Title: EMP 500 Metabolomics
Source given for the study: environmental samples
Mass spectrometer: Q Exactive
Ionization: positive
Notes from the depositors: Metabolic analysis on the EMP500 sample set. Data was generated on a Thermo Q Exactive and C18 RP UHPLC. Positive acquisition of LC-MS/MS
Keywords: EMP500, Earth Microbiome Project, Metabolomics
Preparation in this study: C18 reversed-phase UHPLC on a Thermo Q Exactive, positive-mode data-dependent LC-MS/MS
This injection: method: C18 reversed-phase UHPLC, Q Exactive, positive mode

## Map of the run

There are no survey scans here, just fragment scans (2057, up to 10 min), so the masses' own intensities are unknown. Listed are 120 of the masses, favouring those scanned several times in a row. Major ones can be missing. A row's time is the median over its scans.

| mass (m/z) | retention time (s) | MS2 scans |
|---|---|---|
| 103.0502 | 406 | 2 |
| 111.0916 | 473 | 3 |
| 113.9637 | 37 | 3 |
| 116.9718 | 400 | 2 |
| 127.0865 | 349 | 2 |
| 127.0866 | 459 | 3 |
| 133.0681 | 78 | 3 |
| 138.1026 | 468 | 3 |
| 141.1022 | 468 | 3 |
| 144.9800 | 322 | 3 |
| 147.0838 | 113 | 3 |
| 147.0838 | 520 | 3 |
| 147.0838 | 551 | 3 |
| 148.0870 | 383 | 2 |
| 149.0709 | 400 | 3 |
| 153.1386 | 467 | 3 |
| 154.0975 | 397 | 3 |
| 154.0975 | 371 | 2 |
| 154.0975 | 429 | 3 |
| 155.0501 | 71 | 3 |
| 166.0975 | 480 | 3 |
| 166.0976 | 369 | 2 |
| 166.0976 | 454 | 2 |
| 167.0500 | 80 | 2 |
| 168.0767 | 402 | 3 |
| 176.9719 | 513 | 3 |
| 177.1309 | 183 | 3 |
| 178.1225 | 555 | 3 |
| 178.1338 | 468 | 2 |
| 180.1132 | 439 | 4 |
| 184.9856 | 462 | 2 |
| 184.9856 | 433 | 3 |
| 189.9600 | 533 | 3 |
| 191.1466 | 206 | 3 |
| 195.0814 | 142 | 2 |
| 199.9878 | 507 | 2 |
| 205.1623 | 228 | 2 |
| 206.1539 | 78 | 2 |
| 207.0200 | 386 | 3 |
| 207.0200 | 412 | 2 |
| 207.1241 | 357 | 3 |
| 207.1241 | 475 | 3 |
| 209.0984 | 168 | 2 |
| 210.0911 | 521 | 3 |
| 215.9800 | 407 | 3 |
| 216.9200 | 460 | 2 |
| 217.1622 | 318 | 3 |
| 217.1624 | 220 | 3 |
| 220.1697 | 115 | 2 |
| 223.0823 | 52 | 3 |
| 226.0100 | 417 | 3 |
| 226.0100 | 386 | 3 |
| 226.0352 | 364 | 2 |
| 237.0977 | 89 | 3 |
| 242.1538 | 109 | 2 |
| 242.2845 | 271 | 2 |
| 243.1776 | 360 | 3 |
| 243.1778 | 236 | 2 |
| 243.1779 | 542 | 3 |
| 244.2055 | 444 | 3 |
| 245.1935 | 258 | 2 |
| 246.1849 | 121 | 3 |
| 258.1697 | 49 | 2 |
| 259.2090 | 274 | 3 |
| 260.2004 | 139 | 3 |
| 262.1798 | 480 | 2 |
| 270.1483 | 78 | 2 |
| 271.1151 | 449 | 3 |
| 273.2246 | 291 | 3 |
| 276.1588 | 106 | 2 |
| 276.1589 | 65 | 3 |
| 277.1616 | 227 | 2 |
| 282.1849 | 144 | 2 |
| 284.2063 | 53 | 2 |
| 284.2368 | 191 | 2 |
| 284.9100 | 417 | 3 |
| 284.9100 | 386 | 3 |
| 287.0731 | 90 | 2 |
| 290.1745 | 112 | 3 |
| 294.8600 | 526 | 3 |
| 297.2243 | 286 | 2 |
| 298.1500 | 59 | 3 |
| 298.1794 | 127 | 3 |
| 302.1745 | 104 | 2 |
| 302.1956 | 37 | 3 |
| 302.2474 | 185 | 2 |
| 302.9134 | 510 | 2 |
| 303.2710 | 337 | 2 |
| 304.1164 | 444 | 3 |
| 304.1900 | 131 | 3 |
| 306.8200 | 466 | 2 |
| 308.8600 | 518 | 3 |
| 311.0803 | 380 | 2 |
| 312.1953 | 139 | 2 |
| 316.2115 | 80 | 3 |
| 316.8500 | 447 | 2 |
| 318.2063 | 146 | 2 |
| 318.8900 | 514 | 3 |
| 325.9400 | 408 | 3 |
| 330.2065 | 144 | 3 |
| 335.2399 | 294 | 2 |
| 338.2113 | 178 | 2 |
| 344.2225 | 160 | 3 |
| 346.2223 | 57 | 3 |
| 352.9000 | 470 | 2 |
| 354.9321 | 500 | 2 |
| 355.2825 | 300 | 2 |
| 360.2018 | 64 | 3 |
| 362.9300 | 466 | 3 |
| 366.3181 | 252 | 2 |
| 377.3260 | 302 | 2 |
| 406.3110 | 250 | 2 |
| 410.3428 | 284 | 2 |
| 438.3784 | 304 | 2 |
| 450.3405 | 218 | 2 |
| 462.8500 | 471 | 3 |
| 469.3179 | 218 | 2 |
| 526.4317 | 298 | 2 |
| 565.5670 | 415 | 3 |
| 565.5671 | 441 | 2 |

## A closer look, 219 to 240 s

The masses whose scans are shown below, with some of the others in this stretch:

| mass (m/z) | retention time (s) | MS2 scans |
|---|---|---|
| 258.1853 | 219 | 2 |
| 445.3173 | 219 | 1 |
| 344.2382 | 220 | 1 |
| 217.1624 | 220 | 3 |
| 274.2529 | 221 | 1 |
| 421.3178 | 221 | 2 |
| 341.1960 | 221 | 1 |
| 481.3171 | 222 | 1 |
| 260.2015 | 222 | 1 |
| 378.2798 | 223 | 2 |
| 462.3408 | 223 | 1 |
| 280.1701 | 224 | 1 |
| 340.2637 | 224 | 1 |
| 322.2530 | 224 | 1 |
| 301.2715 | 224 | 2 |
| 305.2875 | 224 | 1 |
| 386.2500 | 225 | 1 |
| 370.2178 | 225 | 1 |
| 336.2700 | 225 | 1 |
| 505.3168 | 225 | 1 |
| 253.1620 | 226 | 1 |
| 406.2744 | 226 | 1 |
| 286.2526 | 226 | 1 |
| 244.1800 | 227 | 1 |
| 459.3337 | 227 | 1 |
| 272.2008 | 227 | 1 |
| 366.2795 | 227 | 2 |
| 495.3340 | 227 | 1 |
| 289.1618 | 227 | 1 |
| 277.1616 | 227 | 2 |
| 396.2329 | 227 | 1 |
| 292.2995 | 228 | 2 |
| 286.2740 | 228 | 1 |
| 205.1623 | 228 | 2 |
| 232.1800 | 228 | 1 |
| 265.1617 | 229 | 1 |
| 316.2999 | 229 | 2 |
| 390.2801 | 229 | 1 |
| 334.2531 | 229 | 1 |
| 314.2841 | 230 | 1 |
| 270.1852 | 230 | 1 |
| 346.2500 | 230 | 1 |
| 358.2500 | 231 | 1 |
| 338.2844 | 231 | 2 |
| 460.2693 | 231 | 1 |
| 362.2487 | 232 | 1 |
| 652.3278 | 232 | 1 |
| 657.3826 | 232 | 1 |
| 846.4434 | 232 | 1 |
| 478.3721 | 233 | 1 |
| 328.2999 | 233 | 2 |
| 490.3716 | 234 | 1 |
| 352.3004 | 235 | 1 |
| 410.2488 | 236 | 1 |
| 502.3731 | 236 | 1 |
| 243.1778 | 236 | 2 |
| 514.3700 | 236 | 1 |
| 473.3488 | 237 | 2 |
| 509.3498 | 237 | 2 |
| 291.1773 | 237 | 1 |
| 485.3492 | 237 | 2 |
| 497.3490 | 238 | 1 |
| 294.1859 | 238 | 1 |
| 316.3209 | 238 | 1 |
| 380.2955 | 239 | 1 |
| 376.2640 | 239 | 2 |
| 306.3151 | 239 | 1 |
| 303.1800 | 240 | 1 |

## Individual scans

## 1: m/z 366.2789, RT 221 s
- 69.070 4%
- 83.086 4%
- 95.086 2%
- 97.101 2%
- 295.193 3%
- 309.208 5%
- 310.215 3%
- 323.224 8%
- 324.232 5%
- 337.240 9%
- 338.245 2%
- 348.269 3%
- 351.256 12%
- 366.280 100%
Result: Likely formula C25H35NO ([M+H]+, ion C25H36NO+). Confidence 0.70.
Fragment ions:
366.280 precursor
351.256 C24H33NO+•
348.269 C25H34N+ (H2O lost)
337.240 C23H31NO+•
324.232 C22H30NO+ (C3H6 lost)
323.224 C22H29NO+•
310.215 C21H28NO+ (C4H8 lost)
309.208 C21H27NO+•
295.193 C20H25NO+•
97.101 C7H13+
95.086 C7H11+
83.086 C6H11+
69.070 C5H9+

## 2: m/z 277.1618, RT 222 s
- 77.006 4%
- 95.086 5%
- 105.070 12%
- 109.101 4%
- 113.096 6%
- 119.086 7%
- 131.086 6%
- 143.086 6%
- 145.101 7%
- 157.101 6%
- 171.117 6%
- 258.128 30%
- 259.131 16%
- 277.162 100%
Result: Tentative composition C15H26NaOS+. This ion alone may not settle the call.

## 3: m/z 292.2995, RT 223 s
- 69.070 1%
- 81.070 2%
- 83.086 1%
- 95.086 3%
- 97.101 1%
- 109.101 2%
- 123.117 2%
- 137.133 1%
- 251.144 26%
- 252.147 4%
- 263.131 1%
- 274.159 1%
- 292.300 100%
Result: Tentative composition C20H38N+. A better scan would help confirm this.

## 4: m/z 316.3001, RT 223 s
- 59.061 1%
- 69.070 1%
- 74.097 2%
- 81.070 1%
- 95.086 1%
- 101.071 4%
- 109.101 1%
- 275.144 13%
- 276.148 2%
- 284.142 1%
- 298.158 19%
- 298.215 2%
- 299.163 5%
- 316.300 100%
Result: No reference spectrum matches. Formula: undetermined. Fragments with one fitting formula: 109.101 C8H13+, 101.071 C4H9N2O+, 95.086 C7H11+, 74.097 C4H12N+.

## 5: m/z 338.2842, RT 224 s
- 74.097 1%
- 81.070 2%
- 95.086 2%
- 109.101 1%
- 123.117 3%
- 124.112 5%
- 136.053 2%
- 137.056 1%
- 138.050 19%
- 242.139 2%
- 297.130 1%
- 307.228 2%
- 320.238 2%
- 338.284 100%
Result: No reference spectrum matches. Formula: undetermined. Fragments with one fitting formula: 124.112 C8H14N+, 123.117 C9H15+, 109.101 C8H13+, 95.086 C7H11+, 81.070 C6H9+, 74.097 C4H12N+.

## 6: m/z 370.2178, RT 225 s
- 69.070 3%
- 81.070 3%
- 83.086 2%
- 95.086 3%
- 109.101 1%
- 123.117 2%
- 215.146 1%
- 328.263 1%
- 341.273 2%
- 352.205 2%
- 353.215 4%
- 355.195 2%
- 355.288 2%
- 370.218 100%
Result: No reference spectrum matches. Ranked ion formulas (unconfirmed): C26H28NO+, score 0.83. Top candidate: [M+H]+ of C26H27NO. Assuming C26H28NO+: assigned product ions: 352.205 C26H26N+, 123.117 C9H15+, 109.101 C8H13+, 95.086 C7H11+, 83.086 C6H11+, 81.070 C6H9+, 69.070 C5H9+.

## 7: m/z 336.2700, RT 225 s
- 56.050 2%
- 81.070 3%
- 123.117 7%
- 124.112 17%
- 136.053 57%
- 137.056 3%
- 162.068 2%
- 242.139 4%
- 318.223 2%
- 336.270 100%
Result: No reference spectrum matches. Formula: undetermined. Fragments with one fitting formula: 124.112 C8H14N+, 123.117 C9H15+, 81.070 C6H9+.

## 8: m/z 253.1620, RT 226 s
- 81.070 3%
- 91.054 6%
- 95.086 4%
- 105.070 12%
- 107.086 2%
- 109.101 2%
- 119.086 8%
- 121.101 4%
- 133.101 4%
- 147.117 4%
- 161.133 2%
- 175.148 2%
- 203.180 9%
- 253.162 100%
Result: Tentative composition C15H25OS+. Confidence 0.58.
Fragment ions:
253.162 precursor
203.180 C15H23+ (H2OS lost)
175.148 C13H19+ (C2H6OS lost)
161.133 C12H17+ (C3H8OS lost)
147.117 C11H15+
133.101 C10H13+
121.101 C9H13+
119.086 C9H11+
109.101 C8H13+
107.086 C8H11+
105.070 C8H9+
95.086 C7H11+
91.054 C7H7+
81.070 C6H9+

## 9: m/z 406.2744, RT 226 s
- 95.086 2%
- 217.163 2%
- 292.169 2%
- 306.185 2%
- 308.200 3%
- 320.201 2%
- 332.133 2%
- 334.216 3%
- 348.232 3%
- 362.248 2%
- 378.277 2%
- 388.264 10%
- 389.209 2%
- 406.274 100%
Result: Tentative composition C27H36NO2+. Confidence 0.80.
Fragment ions:
406.274 precursor
388.264 C27H34NO+ (H2O lost)
378.277 C26H36NO+ (CO lost)
362.248 C25H32NO+ (C2H4O lost)
348.232 C24H30NO+ (C3H6O lost)
334.216 C23H28NO+ (C4H8O lost)
320.201 C22H26NO+ (C5H10O lost)
308.200 C21H26NO+ (C6H10O lost)
306.185 C21H24NO+
292.169 C20H22NO+
95.086 C7H11+

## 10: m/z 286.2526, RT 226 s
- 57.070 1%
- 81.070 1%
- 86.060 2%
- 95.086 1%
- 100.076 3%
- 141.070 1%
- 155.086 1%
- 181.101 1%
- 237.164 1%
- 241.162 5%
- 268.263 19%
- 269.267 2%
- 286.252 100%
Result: Tentative composition C20H32N+. This ion alone may not settle the call.

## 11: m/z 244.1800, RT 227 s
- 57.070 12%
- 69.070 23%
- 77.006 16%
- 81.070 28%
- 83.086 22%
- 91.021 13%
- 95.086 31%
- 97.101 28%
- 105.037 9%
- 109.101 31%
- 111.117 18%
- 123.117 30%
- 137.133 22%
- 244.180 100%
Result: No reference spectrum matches. Ranked ion formulas (unconfirmed): C15H22N3+, score 0.11. Fragments with one fitting formula: 137.133 C10H17+, 123.117 C9H15+, 111.117 C8H15+, 109.101 C8H13+, 97.101 C7H13+, 95.086 C7H11+, 83.086 C6H11+, 81.070 C6H9+, 69.070 C5H9+, 57.070 C4H9+.

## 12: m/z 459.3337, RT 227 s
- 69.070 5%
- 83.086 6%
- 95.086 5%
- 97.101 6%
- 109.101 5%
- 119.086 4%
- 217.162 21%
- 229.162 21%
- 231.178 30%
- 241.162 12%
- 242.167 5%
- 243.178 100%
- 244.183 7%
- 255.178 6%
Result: Tentative composition C26H43N4O3+. A better scan would help confirm this. Some main peaks are unassigned, so the spectrum may be mixed.

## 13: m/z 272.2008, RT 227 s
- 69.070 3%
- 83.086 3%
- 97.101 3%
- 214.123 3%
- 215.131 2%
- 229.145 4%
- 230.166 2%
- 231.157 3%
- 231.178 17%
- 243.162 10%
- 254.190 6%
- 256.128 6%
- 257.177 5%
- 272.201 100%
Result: Tentative composition C18H26NO+. Confidence 0.84.
Fragment ions:
272.201 precursor
257.177 C17H23NO+•
254.190 C18H24N+ (H2O lost)
243.162 C16H21NO+•
230.166 C16H22O+•
229.145 C15H19NO+•
215.131 C14H17NO+•
214.123 C14H16NO+ (C4H10 lost)
97.101 C7H13+
83.086 C6H11+
69.070 C5H9+

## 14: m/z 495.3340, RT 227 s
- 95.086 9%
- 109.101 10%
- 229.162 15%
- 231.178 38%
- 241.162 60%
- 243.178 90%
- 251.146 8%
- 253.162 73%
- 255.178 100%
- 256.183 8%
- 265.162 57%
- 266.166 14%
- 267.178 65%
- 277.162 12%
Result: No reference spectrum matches. Formula: undetermined. Fragments with one fitting formula: 109.101 C8H13+, 95.086 C7H11+.

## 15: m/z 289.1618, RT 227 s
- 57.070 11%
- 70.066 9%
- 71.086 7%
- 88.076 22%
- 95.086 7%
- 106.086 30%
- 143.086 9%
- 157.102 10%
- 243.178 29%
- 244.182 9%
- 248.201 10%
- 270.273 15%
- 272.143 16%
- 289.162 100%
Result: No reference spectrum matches. Formula: undetermined. Fragments with one fitting formula: 157.102 C12H13+, 143.086 C11H11+, 106.086 C4H12NO2+, 95.086 C7H11+, 88.076 C4H10NO+, 71.086 C5H11+, 70.066 C4H8N+, 57.070 C4H9+. Often a marker: 70.066 (proline immonium); isomers are possible.

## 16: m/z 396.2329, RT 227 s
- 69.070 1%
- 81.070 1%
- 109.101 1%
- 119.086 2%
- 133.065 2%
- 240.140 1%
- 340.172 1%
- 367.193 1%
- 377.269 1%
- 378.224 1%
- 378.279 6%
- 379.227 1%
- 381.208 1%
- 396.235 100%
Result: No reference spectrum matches. Formula: undetermined. Precursor loses H2O to 378.224, C4H8 to 340.172. Fragments with one fitting formula: 119.086 C9H11+, 109.101 C8H13+, 81.070 C6H9+, 69.070 C5H9+.

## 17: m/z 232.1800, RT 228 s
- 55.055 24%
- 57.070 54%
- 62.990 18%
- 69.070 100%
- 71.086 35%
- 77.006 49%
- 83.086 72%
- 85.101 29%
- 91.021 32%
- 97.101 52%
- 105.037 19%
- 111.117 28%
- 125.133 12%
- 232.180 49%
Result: Tentative composition C13H27OS+. What was isolated is the M+1 isotope of that ion. Confidence 0.73.

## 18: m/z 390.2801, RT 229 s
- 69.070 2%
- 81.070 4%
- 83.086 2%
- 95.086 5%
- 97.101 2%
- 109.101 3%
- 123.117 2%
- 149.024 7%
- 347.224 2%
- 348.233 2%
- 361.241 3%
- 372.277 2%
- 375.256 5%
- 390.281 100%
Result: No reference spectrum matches. Formula: undetermined. Precursor loses C3H6 to 348.233. Fragments with one fitting formula: 123.117 C9H15+, 109.101 C8H13+, 97.101 C7H13+, 95.086 C7H11+, 83.086 C6H11+, 81.070 C6H9+, 69.070 C5H9+.

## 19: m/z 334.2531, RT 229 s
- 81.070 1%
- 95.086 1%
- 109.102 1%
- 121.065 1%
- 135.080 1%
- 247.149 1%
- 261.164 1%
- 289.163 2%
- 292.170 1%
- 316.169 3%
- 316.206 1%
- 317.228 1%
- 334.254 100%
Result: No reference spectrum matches. Formula: undetermined. Precursor loses NH3 to 317.228. Fragments with one fitting formula: 109.102 C8H13+, 95.086 C7H11+, 81.070 C6H9+.

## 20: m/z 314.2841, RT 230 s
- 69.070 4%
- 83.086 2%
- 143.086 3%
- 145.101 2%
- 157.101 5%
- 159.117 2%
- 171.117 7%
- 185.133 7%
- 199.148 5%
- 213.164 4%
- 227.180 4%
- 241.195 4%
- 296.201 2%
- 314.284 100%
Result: Tentative composition C22H36N+. Confidence 0.78.
Fragment ions:
314.284 precursor
241.195 C18H25+ (C4H11N lost)
227.180 C17H23+ (C5H13N lost)
213.164 C16H21+
199.148 C15H19+
185.133 C14H17+
171.117 C13H15+
159.117 C12H15+
157.101 C12H13+
145.101 C11H13+
143.086 C11H11+
83.086 C6H11+
69.070 C5H9+
Possible structures for C22H35N [M+H]+ (probability):
CC(C)c1ccc2c(c1)CCC1C(C)(CN(C)C)CCCC21C: 15%
CCNCC1(C)CCCC2(C)c3ccc(C(C)C)cc3CCC12: 10%
something else: 75%

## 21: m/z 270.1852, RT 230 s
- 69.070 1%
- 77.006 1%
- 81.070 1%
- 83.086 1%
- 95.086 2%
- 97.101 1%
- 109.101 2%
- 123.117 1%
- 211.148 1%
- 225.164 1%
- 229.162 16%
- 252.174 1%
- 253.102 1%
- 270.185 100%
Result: Tentative composition C18H24NO+.

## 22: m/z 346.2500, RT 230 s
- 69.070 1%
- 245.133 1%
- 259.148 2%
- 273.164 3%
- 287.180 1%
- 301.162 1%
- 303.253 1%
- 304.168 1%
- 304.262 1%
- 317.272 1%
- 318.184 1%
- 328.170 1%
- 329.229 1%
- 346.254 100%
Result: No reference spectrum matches. Formula: undetermined. Fragments with one fitting formula: 69.070 C5H9+.

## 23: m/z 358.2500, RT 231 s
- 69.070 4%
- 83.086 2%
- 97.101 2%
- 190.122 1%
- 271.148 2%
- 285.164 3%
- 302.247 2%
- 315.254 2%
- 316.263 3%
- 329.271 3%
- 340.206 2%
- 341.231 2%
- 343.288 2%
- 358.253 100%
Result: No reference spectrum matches. Formula: undetermined. Fragments with one fitting formula: 97.101 C7H13+, 83.086 C6H11+, 69.070 C5H9+.

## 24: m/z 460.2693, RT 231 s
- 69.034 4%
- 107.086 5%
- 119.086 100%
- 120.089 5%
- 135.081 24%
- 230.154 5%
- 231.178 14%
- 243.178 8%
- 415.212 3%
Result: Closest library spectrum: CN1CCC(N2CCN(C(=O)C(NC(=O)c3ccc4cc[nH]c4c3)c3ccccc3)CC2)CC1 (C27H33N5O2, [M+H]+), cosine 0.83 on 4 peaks; too weak to name it. Formula: undetermined. Fragments with one fitting formula: 119.086 C9H11+.

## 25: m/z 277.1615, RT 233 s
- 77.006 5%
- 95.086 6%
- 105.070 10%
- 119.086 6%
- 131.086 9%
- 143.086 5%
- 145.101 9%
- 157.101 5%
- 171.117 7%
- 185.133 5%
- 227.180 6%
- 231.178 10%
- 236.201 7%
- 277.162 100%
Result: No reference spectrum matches. Formula: undetermined. Fragments with one fitting formula: 171.117 C13H15+, 157.101 C12H13+, 145.101 C11H13+, 143.086 C11H11+, 131.086 C10H11+, 119.086 C9H11+, 105.070 C8H9+, 95.086 C7H11+.

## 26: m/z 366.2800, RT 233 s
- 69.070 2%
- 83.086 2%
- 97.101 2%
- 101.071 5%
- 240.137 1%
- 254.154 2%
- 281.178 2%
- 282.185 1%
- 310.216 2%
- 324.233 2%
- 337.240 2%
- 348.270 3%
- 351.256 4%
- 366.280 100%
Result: Likely formula C25H35NO ([M+H]+, ion C25H36NO+). Confidence 0.72.
Fragment ions:
366.280 precursor
351.256 C24H33NO+•
348.270 C25H34N+ (H2O lost)
337.240 C23H31NO+•
324.233 C22H30NO+ (C3H6 lost)
310.216 C21H28NO+ (C4H8 lost)
282.185 C19H24NO+ (C6H12 lost)
281.178 C19H23NO+•
254.154 C17H20NO+
240.137 C16H18NO+
97.101 C7H13+
83.086 C6H11+
69.070 C5H9+

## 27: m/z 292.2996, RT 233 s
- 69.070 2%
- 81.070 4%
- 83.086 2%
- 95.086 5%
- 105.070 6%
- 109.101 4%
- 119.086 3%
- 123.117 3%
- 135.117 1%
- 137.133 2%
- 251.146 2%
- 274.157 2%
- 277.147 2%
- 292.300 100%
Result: Likely formula C20H37N ([M+H]+, ion C20H38N+). Confidence 0.85.
Fragment ions:
292.300 precursor
137.133 C10H17+
135.117 C10H15+
123.117 C9H15+
119.086 C9H11+
109.101 C8H13+
105.070 C8H9+
95.086 C7H11+
83.086 C6H11+
81.070 C6H9+
69.070 C5H9+

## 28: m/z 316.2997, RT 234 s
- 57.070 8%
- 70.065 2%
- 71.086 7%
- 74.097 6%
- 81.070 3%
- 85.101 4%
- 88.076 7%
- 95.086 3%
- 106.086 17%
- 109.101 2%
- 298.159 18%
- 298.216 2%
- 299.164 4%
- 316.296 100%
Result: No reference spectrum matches. Formula: undetermined. Fragments with one fitting formula: 109.101 C8H13+, 106.086 C4H12NO2+, 95.086 C7H11+, 88.076 C4H10NO+, 85.101 C6H13+, 81.070 C6H9+, 74.097 C4H12N+, 71.086 C5H11+, 70.065 C4H8N+, 57.070 C4H9+.

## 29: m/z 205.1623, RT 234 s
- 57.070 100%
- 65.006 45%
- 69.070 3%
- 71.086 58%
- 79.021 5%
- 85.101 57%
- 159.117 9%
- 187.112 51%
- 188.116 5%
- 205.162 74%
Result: Likely formula C11H24OS ([M+H]+, ion C11H25OS+). Confidence 0.86.
Fragment ions:
205.162 precursor
85.101 C6H13+
79.021 C2H7OS+
71.086 C5H11+
65.006 CH5OS+
57.070 C4H9+

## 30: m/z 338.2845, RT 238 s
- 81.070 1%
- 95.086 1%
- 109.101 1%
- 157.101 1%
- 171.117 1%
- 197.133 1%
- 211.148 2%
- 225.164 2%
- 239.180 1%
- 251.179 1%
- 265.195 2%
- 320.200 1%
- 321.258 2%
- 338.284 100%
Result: Composition C24H36N+; not identified further. Confidence 0.97.
Fragment ions:
338.284 precursor
321.258 C24H33+ (NH3 lost)
265.195 C20H25+ (C4H11N lost)
251.179 C19H23+ (C5H13N lost)
239.180 C18H23+ (C6H13N lost)
225.164 C17H21+
211.148 C16H19+
197.133 C15H17+
171.117 C13H15+
157.101 C12H13+
109.101 C8H13+
95.086 C7H11+
81.070 C6H9+

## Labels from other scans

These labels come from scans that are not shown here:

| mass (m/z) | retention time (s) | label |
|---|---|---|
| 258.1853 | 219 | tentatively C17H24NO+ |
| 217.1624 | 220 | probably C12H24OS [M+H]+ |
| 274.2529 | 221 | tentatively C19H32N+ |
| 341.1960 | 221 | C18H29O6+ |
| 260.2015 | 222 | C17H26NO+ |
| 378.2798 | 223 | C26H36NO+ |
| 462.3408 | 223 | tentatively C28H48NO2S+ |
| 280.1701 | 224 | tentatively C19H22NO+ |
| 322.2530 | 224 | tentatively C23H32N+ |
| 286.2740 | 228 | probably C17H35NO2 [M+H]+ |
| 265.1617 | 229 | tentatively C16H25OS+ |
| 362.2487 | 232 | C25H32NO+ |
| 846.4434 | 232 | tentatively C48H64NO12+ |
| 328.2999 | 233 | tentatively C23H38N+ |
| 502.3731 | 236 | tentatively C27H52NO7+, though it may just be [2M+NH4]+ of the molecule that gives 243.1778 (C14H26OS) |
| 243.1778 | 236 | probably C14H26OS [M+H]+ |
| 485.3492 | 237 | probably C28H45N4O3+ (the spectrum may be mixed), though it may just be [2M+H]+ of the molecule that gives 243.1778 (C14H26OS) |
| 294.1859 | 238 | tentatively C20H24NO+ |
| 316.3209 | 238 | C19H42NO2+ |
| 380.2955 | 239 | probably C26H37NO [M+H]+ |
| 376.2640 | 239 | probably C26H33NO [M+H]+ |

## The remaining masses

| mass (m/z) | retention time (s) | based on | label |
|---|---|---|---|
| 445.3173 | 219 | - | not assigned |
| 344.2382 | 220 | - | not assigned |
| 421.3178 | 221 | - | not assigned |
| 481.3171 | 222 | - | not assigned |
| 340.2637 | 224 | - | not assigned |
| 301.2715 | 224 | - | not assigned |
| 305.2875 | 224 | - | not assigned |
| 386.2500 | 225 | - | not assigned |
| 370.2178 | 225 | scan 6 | not assigned |
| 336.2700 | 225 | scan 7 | not assigned |
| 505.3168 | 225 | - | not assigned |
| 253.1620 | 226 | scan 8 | tentatively C15H25OS+ |
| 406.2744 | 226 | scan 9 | tentatively C27H36NO2+ |
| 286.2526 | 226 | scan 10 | tentatively C20H32N+ |
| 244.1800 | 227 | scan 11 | not assigned |
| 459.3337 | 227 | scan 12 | tentatively C26H43N4O3+ (the spectrum may be mixed) |
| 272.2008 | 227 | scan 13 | tentatively C18H26NO+ |
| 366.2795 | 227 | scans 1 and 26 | probably C25H35NO [M+H]+ |
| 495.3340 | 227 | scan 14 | not assigned |
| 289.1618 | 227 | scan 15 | not assigned |
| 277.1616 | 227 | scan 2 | tentatively C15H26NaOS+ |
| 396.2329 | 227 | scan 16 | not assigned |
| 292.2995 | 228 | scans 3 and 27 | probably C20H37N [M+H]+ |
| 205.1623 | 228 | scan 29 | probably C11H24OS [M+H]+ |
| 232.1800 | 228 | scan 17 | perhaps an isotope peak of C13H27OS+ |
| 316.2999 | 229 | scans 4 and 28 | not assigned |
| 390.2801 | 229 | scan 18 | not assigned |
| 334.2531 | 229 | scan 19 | not assigned |
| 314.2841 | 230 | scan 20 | tentatively C22H36N+ |
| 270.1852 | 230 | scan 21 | tentatively C18H24NO+ |
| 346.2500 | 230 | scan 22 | not assigned |
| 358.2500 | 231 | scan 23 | not assigned |
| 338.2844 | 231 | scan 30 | C24H36N+ |
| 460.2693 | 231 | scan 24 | not assigned |
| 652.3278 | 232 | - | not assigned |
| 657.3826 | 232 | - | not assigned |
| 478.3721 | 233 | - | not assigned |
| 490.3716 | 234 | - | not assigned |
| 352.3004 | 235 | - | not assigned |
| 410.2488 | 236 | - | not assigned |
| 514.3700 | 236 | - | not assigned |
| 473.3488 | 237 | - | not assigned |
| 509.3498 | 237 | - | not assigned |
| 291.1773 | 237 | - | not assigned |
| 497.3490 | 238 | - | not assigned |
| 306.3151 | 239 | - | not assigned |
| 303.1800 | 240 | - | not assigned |